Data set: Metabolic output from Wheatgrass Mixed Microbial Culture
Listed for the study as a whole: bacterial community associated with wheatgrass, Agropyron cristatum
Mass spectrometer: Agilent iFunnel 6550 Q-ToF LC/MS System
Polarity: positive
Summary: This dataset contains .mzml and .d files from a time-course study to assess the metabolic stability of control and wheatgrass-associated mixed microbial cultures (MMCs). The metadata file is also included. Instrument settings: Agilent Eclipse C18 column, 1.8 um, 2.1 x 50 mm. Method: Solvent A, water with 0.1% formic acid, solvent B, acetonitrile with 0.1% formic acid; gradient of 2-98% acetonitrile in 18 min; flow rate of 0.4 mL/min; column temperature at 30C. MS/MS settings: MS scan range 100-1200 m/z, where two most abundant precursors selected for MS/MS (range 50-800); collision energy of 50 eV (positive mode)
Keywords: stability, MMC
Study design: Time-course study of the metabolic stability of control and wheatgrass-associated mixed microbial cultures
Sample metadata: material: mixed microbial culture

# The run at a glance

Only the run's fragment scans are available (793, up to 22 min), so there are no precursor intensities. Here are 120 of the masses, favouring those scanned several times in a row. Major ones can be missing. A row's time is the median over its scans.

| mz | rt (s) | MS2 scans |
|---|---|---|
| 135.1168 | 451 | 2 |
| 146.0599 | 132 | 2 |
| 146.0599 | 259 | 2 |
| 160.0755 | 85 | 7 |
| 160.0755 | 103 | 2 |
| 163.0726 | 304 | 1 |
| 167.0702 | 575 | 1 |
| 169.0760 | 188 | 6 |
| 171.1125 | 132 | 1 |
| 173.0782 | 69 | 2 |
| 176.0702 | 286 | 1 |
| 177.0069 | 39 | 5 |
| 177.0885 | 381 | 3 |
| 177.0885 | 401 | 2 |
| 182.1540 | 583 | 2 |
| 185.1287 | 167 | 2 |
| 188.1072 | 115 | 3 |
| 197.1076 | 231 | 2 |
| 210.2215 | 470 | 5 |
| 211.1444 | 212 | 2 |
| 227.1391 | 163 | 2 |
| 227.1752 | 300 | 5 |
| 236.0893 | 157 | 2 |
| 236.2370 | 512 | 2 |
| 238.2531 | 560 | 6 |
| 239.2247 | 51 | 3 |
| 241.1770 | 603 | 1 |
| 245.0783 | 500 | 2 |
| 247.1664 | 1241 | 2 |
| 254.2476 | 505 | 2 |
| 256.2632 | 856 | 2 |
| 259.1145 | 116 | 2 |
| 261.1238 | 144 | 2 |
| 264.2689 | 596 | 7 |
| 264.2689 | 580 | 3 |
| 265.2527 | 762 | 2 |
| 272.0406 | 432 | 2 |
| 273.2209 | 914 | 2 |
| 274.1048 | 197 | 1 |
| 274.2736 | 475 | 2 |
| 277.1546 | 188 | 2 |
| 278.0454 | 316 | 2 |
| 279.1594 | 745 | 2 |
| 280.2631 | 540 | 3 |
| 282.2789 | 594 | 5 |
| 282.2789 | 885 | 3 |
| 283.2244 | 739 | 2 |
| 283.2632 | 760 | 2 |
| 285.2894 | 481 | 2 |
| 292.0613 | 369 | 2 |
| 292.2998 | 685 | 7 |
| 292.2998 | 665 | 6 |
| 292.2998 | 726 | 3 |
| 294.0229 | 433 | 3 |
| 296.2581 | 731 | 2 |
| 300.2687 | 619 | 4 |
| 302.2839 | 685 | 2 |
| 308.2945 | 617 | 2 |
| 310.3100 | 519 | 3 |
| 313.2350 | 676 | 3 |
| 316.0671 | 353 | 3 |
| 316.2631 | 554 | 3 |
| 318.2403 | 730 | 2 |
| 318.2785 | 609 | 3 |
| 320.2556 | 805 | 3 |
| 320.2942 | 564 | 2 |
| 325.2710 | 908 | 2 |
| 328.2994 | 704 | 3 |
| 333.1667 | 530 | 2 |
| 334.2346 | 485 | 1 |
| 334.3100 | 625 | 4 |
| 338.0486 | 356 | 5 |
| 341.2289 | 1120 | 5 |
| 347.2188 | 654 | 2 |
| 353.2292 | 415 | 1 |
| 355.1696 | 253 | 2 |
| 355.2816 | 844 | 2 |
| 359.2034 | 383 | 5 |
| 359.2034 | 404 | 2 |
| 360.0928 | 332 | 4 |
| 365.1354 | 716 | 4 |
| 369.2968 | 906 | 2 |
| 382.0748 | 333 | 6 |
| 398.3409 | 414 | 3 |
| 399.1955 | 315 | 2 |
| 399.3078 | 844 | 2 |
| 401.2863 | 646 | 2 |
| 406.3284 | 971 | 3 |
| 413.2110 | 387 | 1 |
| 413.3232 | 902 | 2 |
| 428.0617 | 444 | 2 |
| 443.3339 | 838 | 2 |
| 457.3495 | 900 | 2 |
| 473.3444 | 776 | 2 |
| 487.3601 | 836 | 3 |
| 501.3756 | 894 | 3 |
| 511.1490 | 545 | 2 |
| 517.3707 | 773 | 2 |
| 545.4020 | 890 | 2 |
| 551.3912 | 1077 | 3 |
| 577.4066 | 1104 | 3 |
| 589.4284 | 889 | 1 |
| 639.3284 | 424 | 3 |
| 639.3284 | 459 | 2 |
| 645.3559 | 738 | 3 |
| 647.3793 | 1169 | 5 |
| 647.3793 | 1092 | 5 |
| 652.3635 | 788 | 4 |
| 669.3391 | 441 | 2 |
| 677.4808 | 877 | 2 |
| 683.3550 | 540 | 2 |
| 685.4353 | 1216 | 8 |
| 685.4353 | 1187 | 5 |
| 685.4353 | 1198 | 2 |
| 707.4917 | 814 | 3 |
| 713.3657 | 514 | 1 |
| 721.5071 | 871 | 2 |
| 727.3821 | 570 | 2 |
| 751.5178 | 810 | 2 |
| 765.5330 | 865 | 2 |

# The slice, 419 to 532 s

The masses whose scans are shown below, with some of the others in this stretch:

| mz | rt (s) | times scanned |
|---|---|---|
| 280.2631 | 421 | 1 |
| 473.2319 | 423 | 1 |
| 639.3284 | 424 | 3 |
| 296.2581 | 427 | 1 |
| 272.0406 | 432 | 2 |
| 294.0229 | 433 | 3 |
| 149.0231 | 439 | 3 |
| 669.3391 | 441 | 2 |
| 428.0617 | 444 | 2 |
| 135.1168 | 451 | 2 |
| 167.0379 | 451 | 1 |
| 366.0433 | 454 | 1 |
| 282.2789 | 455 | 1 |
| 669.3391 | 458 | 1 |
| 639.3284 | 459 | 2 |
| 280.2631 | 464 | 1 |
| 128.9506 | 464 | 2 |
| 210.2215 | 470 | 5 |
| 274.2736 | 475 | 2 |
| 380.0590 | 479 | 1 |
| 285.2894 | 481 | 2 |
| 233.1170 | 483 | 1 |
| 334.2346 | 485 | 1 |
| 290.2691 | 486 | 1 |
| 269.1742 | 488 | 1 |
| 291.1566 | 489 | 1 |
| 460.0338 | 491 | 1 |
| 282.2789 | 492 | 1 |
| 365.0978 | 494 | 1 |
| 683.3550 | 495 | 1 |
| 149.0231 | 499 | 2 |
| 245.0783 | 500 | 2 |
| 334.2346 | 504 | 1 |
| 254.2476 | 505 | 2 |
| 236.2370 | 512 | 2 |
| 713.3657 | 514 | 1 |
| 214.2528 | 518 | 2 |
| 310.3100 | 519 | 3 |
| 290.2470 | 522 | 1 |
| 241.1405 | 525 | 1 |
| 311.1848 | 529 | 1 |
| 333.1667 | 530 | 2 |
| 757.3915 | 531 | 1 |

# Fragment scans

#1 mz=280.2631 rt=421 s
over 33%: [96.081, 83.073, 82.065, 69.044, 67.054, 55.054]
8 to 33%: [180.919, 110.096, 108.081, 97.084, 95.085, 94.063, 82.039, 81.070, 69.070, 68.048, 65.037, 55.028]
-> The ion is C18H34NO+.
Peaks: 55.054 = C4H7+ | 67.054 = C5H7+ | 69.070 = C5H9+ | 81.070 = C6H9+ loss of C12H25NO | 82.065 = C5H8N+ loss of C13H26O | 95.085 = C7H11+ loss of C11H23NO | 96.081 = C6H10N+ loss of C12H24O | 108.081 = C7H10N+ loss of C11H24O | 110.096 = C7H12N+ loss of C11H22O

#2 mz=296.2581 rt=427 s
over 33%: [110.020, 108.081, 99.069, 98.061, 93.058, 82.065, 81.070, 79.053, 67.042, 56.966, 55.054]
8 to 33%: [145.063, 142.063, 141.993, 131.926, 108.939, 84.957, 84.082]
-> The ion is C18H34NO2+. Some main peaks are unassigned, so the spectrum may be mixed.

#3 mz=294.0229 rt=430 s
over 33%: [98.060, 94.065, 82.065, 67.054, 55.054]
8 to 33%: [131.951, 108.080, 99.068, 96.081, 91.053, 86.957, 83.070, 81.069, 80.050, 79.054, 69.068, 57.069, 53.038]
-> Ion C11H13NNaO3S2+, likely [M+Na]+ of C11H13NO3S2; structure open. This ion alone may not settle the call.
Peaks: 53.038 = C4H5+ | 55.054 = C4H7+ | 57.069 = C4H9+ | 67.054 = C5H7+ | 79.054 = C6H7+ | 80.050 = C5H6N+ | 81.069 = C6H9+ | 82.065 = C5H8N+ | 94.065 = C6H8N+ loss of C5H5NaO3S2 | 96.081 = C6H10N+ loss of C5H3NaO3S2 | 98.060 = C5H8NO+ loss of C6H5NaO2S2 | 108.080 = C7H10N+ loss of C4H3NaO3S2

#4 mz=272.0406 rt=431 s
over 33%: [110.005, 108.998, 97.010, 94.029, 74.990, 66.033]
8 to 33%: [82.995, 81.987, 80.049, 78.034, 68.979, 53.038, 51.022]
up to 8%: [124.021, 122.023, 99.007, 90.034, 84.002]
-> Comes out with scan 3, and the two masses fit one molecule, C11H13NO3S2, as [M+Na]+ there and [M+H]+ here. That would make the ion C11H14NO3S2+.
Peaks: 51.022 = C4H3+ | 53.038 = C4H5+ | 66.033 = C4H4N+ | 68.979 = C3HS+ | 74.990 = C2H3OS+ loss of C9H11NO2S | 78.034 = C5H4N+ loss of C6H10O3S2 | 80.049 = C5H6N+ loss of C6H8O3S2 | 81.987 = C4H2S+• | 82.995 = C4H3S+ loss of C7H11NO3S | 90.034 = C6H4N+ loss of C5H10O3S2 | 94.029 = C5H4NO+ loss of C6H10O2S2 | 97.010 = C5H5S+ loss of C6H9NO3S | 99.007 = C4H3O3+ loss of C7H11NS2 | 108.998 = C5H3NS+• | 110.005 = C5H4NS+ loss of C6H10O3S | 122.023 = C6H4NO2+ loss of C5H10OS2 | 124.021 = C6H6NS+ loss of C5H8O3S

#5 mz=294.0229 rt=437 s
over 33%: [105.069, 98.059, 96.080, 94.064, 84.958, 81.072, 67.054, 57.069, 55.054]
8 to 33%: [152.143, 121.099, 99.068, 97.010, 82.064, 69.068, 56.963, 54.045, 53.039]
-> Ion C11H13NNaO3S2+, likely [M+Na]+ of C11H13NO3S2; structure open. This ion alone may not settle the call.
Peaks: 53.039 = C4H5+ | 55.054 = C4H7+ | 57.069 = C4H9+ | 67.054 = C5H7+ | 82.064 = C5H8N+ | 94.064 = C6H8N+ loss of C5H5NaO3S2 | 96.080 = C6H10N+ loss of C5H3NaO3S2 | 97.010 = C5H5S+ loss of C6H8NNaO3S | 98.059 = C5H8NO+ loss of C6H5NaO2S2

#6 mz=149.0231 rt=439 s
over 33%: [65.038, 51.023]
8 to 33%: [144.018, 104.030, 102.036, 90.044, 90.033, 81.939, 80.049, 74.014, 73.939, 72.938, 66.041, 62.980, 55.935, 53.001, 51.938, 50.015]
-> The ion is C8H5O3+. Some main peaks are unassigned, so the spectrum may be mixed.

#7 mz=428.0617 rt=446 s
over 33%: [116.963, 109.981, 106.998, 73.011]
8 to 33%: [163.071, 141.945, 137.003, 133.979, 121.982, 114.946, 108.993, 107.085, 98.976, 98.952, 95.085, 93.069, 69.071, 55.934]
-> By mass alone: 107.085 C8H11+, 95.085 C7H11+.

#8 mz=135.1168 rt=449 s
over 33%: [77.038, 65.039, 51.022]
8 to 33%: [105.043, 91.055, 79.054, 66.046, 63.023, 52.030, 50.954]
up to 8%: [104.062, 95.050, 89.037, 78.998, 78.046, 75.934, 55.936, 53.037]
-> The ion is C10H15+.
Peaks: 51.022 = C4H3+ loss of C6H12 | 63.023 = C5H3+ loss of C5H12 | 65.039 = C5H5+ loss of C5H10 | 77.038 = C6H5+ loss of C4H10 | 79.054 = C6H7+ loss of C4H8 | 91.055 = C7H7+ loss of C3H8

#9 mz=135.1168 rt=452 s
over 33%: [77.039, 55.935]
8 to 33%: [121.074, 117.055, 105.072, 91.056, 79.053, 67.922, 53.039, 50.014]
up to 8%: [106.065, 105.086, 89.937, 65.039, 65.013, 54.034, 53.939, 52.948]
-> The ion is C10H15+.

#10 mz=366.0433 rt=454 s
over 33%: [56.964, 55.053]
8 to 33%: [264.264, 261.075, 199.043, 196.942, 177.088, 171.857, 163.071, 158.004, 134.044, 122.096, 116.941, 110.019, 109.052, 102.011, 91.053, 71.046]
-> By mass alone: 122.096 C8H12N+, 55.053 C4H7+.

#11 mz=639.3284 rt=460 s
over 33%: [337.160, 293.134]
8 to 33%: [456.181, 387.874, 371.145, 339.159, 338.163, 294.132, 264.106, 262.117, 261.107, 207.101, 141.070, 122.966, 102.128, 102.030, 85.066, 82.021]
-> By mass alone: 141.070 C11H9+, 102.128 C6H16N+.

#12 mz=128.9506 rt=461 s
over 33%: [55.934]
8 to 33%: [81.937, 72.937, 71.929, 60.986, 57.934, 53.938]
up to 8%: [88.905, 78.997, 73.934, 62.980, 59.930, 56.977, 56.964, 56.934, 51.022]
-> Reads as inorganic or metal-containing ion.

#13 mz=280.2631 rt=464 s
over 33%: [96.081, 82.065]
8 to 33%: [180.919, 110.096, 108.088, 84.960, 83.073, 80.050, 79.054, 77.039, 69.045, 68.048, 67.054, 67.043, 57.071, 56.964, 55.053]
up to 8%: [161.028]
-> The ion is C18H34NO+.
Peaks: 55.053 = C4H7+ | 57.071 = C4H9+ | 67.054 = C5H7+ | 68.048 = C4H6N+ | 77.039 = C6H5+ | 79.054 = C6H7+ | 80.050 = C5H6N+ | 82.065 = C5H8N+ loss of C13H26O | 96.081 = C6H10N+ loss of C12H24O | 110.096 = C7H12N+ loss of C11H22O

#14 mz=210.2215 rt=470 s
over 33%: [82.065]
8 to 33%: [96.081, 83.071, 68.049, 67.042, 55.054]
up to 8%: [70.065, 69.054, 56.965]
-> The ion is C14H28N+.
Peaks: 55.054 = C4H7+ loss of C10H21N | 68.049 = C4H6N+ loss of C10H22 | 70.065 = C4H8N+ loss of C10H20 | 82.065 = C5H8N+ loss of C9H20 | 96.081 = C6H10N+ loss of C8H18

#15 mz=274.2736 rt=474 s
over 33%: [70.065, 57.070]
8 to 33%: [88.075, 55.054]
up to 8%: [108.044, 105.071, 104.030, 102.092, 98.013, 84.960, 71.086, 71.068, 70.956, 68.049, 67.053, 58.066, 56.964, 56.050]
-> The ion is C16H36NO2+.
Peaks: 55.054 = C4H7+ | 57.070 = C4H9+ | 67.053 = C5H7+

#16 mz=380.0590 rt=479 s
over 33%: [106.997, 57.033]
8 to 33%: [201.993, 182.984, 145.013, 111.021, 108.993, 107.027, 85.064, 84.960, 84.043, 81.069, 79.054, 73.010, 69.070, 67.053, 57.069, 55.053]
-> By mass alone: 81.069 C6H9+, 79.054 C6H7+, 69.070 C5H9+, 57.033 C3H5O+, 55.053 C4H7+.

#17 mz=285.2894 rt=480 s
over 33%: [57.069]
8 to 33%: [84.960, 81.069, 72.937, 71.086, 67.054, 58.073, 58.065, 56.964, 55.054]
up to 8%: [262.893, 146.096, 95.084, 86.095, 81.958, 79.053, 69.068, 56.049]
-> Ion C17H37N2O+, likely [M+H]+ of C17H36N2O; structure open. Class: Fatty Acyls.
Ranked candidates for C17H36N2O [M+H]+: N-[3-(Dimethylamino)propyl]dodecanamide, CCCCCCCCCCCC(=O)NCCCN(C)C 20% | not listed 80%
Peaks: 55.054 = C4H7+ | 56.049 = C3H6N+ | 57.069 = C4H9+ | 58.065 = C3H8N+ | 67.054 = C5H7+ | 71.086 = C5H11+ | 79.053 = C6H7+ | 81.069 = C6H9+

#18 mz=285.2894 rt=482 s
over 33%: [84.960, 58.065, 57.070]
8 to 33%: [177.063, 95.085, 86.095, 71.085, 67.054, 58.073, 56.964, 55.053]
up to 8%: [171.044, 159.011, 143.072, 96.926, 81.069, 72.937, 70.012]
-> Ion C17H37N2O+, likely [M+H]+ of C17H36N2O; structure open.
Ranked candidates for C17H36N2O [M+H]+: N-[3-(Dimethylamino)propyl]dodecanamide, CCCCCCCCCCCC(=O)NCCCN(C)C 16% | not listed 84%
Peaks: 57.070 = C4H9+ | 58.065 = C3H8N+ | 67.054 = C5H7+ | 71.085 = C5H11+ | 81.069 = C6H9+ | 95.085 = C7H11+

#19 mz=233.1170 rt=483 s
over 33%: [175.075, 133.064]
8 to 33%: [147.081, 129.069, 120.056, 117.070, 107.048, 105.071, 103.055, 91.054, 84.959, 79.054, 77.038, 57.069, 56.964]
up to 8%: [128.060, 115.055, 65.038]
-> The ion is C14H17O3+.
Peaks: 57.069 = C4H9+ loss of C10H8O3 | 65.038 = C5H5+ loss of C9H12O3 | 77.038 = C6H5+ loss of C8H12O3 | 79.054 = C6H7+ loss of C8H10O3 | 91.054 = C7H7+ loss of C7H10O3 | 107.048 = C7H7O+ loss of C7H10O2 | 115.055 = C9H7+ loss of C5H10O3 | 117.070 = C9H9+ loss of C5H8O3 | 120.056 = C8H8O+• | 133.064 = C9H9O+ loss of C5H8O2 | 147.081 = C10H11O+ loss of C4H6O2 | 175.075 = C11H11O2+ loss of C3H6O

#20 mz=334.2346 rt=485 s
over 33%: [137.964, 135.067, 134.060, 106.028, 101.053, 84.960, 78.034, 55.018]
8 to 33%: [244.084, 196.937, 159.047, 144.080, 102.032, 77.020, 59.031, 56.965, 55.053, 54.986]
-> By mass alone: 78.034 C5H4N+, 55.018 C3H3O+.

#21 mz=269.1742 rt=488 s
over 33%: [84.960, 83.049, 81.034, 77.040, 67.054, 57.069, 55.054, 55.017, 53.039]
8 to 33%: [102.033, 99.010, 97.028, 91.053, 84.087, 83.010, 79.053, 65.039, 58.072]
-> The ion is C15H25O4+.
Peaks: 53.039 = C4H5+ | 55.017 = C3H3O+ | 55.054 = C4H7+ | 57.069 = C4H9+ | 65.039 = C5H5+ | 67.054 = C5H7+ | 79.053 = C6H7+ loss of C9H18O4 | 81.034 = C5H5O+ loss of C10H20O3 | 83.049 = C5H7O+ loss of C10H18O3 | 91.053 = C7H7+ loss of C8H18O4 | 97.028 = C5H5O2+ loss of C10H20O2

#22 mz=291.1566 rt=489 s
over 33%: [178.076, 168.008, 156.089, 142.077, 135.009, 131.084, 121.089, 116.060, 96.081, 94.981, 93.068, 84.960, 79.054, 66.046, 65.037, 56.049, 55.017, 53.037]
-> By mass alone: 96.081 C6H10N+, 79.054 C6H7+, 56.049 C3H6N+, 55.017 C3H3O+.

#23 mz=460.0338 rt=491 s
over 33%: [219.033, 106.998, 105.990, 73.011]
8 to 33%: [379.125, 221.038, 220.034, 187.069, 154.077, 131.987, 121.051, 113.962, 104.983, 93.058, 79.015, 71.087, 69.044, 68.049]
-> By mass alone: 121.051 C5H5N4+, 69.044 C3H5N2+, 68.049 C4H6N+.

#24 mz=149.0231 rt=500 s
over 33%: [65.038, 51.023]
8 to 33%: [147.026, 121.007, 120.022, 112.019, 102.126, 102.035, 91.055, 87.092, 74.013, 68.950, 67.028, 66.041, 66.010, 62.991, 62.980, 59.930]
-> The ion is C8H5O3+. Some main peaks are unassigned, so the spectrum may be mixed.

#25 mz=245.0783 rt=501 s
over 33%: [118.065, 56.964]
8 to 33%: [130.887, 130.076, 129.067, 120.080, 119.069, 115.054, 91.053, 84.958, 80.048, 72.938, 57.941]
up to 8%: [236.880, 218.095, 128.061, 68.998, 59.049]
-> By mass alone: 115.054 C9H7+, 59.049 C3H7O+.

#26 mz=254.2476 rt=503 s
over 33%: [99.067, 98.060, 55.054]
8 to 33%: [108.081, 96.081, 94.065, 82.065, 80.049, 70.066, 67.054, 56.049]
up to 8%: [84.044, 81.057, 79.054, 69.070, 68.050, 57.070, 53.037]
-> Ion C16H32NO+, likely [M+H]+ of C16H31NO; structure open.
Peaks: 55.054 = C4H7+ loss of C12H25NO | 56.049 = C3H6N+ loss of C13H26O | 57.070 = C4H9+ loss of C12H23NO | 67.054 = C5H7+ loss of C11H25NO | 68.050 = C4H6N+ loss of C12H26O | 69.070 = C5H9+ loss of C11H23NO | 70.066 = C4H8N+ loss of C12H24O | 79.054 = C6H7+ | 80.049 = C5H6N+ | 82.065 = C5H8N+ loss of C11H24O | 84.044 = C4H6NO+ loss of C12H26 | 94.065 = C6H8N+ | 96.081 = C6H10N+ loss of C10H22O | 98.060 = C5H8NO+ loss of C11H24 | 108.081 = C7H10N+

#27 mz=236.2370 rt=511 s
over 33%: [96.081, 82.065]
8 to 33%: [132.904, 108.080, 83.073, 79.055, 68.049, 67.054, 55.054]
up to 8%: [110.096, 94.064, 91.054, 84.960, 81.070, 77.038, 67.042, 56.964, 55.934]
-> Ion C16H30N+, likely [M+H]+ of C16H29N; structure open.
Ranked candidates for C16H29N [M+H]+: CCCCCCC=CCCCC1CCN=C1C (in silico) 12% | not listed 88%
Peaks: 55.054 = C4H7+ loss of C12H23N | 67.054 = C5H7+ loss of C11H23N | 68.049 = C4H6N+ loss of C12H24 | 77.038 = C6H5+ | 79.055 = C6H7+ loss of C10H23N | 81.070 = C6H9+ loss of C10H21N | 82.065 = C5H8N+ loss of C11H22 | 91.054 = C7H7+ | 96.081 = C6H10N+ loss of C10H20 | 108.080 = C7H10N+ loss of C9H20 | 110.096 = C7H12N+ loss of C9H18

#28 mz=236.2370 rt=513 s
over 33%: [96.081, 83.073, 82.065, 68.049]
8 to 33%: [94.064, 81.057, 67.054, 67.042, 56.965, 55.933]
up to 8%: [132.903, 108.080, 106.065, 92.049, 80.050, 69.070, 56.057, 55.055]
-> Ion C16H30N+, likely [M+H]+ of C16H29N; structure open.
Ranked candidates for C16H29N [M+H]+: CCCCCCC=CCCCC1CCN=C1C (in silico) 12% | not listed 88%
Peaks: 55.055 = C4H7+ loss of C12H23N | 67.054 = C5H7+ loss of C11H23N | 68.049 = C4H6N+ loss of C12H24 | 69.070 = C5H9+ loss of C11H21N | 80.050 = C5H6N+ loss of C11H24 | 82.065 = C5H8N+ loss of C11H22 | 96.081 = C6H10N+ loss of C10H20 | 108.080 = C7H10N+ loss of C9H20

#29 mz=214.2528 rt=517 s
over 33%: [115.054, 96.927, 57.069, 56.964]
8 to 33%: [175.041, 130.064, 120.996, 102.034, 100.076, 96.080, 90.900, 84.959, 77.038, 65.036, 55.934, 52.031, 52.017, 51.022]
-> Best ion formula, uncertain: C14H32N+. Some main peaks are unassigned, so the spectrum may be mixed.

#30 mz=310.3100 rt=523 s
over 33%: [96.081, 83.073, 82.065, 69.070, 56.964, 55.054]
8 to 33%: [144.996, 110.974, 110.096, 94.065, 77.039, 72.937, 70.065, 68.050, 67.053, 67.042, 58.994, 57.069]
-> Ion C20H40NO+, likely [M+H]+ of C20H39NO; structure open.
Peaks: 55.054 = C4H7+ | 67.053 = C5H7+ | 68.050 = C4H6N+ | 69.070 = C5H9+ | 70.065 = C4H8N+ | 77.039 = C6H5+ | 82.065 = C5H8N+ | 94.065 = C6H8N+ | 96.081 = C6H10N+ | 110.096 = C7H12N+

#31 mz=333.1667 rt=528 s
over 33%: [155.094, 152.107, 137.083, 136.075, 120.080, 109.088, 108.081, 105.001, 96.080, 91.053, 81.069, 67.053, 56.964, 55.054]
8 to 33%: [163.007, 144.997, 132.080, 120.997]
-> Best ion formula, uncertain: C15H21N6O3+.
Ranked candidates for C15H20N6O3 [M+H]+: CN(C)c1cccc(Oc2nnnn2C2COC3C(N)COC32)c1 32% | not listed 68%
Peaks: 55.054 = C4H7+ | 67.053 = C5H7+ | 96.080 = C6H10N+ | 108.081 = C7H10N+ | 120.080 = C8H10N+ | 132.080 = C9H10N+ | 136.075 = C8H10NO+ loss of C7H11N5O2 | 152.107 = C9H14NO+ loss of C6H7N5O2

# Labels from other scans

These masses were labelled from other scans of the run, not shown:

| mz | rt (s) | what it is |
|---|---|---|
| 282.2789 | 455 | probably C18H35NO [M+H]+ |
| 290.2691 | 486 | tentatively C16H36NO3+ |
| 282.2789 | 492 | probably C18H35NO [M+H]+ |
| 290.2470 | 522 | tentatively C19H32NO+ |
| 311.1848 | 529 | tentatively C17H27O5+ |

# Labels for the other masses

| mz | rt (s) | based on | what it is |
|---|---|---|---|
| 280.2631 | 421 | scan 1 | C18H34NO+ |
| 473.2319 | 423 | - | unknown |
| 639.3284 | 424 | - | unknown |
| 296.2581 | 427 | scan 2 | probably C18H34NO2+ (the spectrum may be mixed) |
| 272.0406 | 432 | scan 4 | probably C11H13NO3S2 [M+H]+ |
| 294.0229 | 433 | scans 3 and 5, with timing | probably [M+Na]+ of the molecule that gives 272.0406 (C11H13NO3S2) |
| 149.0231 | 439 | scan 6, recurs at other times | probably C8H5O3+ (the spectrum may be mixed) (perhaps background, or a peak's tail) |
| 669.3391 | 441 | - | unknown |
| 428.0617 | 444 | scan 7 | unknown |
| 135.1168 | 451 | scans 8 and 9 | C10H15+ |
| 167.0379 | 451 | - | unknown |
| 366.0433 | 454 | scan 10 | unknown |
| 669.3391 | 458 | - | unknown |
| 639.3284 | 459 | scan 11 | unknown |
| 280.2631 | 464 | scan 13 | C18H34NO+ |
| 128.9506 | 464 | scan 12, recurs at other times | probably an inorganic or metal-containing ion (perhaps background, or a peak's tail) |
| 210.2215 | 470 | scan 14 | C14H28N+ |
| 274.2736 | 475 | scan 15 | C16H36NO2+ |
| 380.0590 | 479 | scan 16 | unknown |
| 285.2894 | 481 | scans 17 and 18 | probably C17H36N2O [M+H]+ |
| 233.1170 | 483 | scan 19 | C14H17O3+ |
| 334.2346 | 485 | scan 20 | unknown |
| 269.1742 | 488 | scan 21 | C15H25O4+ |
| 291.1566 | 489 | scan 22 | unknown |
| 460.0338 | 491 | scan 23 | unknown |
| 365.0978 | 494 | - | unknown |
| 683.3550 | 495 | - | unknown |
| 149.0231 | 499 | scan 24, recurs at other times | probably C8H5O3+ (the spectrum may be mixed) (perhaps background, or a peak's tail) |
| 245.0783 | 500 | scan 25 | unknown |
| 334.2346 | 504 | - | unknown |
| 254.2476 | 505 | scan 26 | probably C16H31NO [M+H]+ |
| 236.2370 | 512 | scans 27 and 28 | probably C16H29N [M+H]+ |
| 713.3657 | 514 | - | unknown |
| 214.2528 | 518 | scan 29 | tentatively C14H32N+ (the spectrum may be mixed) |
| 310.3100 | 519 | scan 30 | probably C20H39NO [M+H]+ |
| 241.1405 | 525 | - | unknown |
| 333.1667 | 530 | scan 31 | tentatively C15H21N6O3+ |
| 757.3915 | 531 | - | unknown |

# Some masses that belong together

- At 432 s, 2 masses probably come from one molecule, C11H13NO3S2: 272.0406 [M+H]+ and 294.0229 [M+Na]+.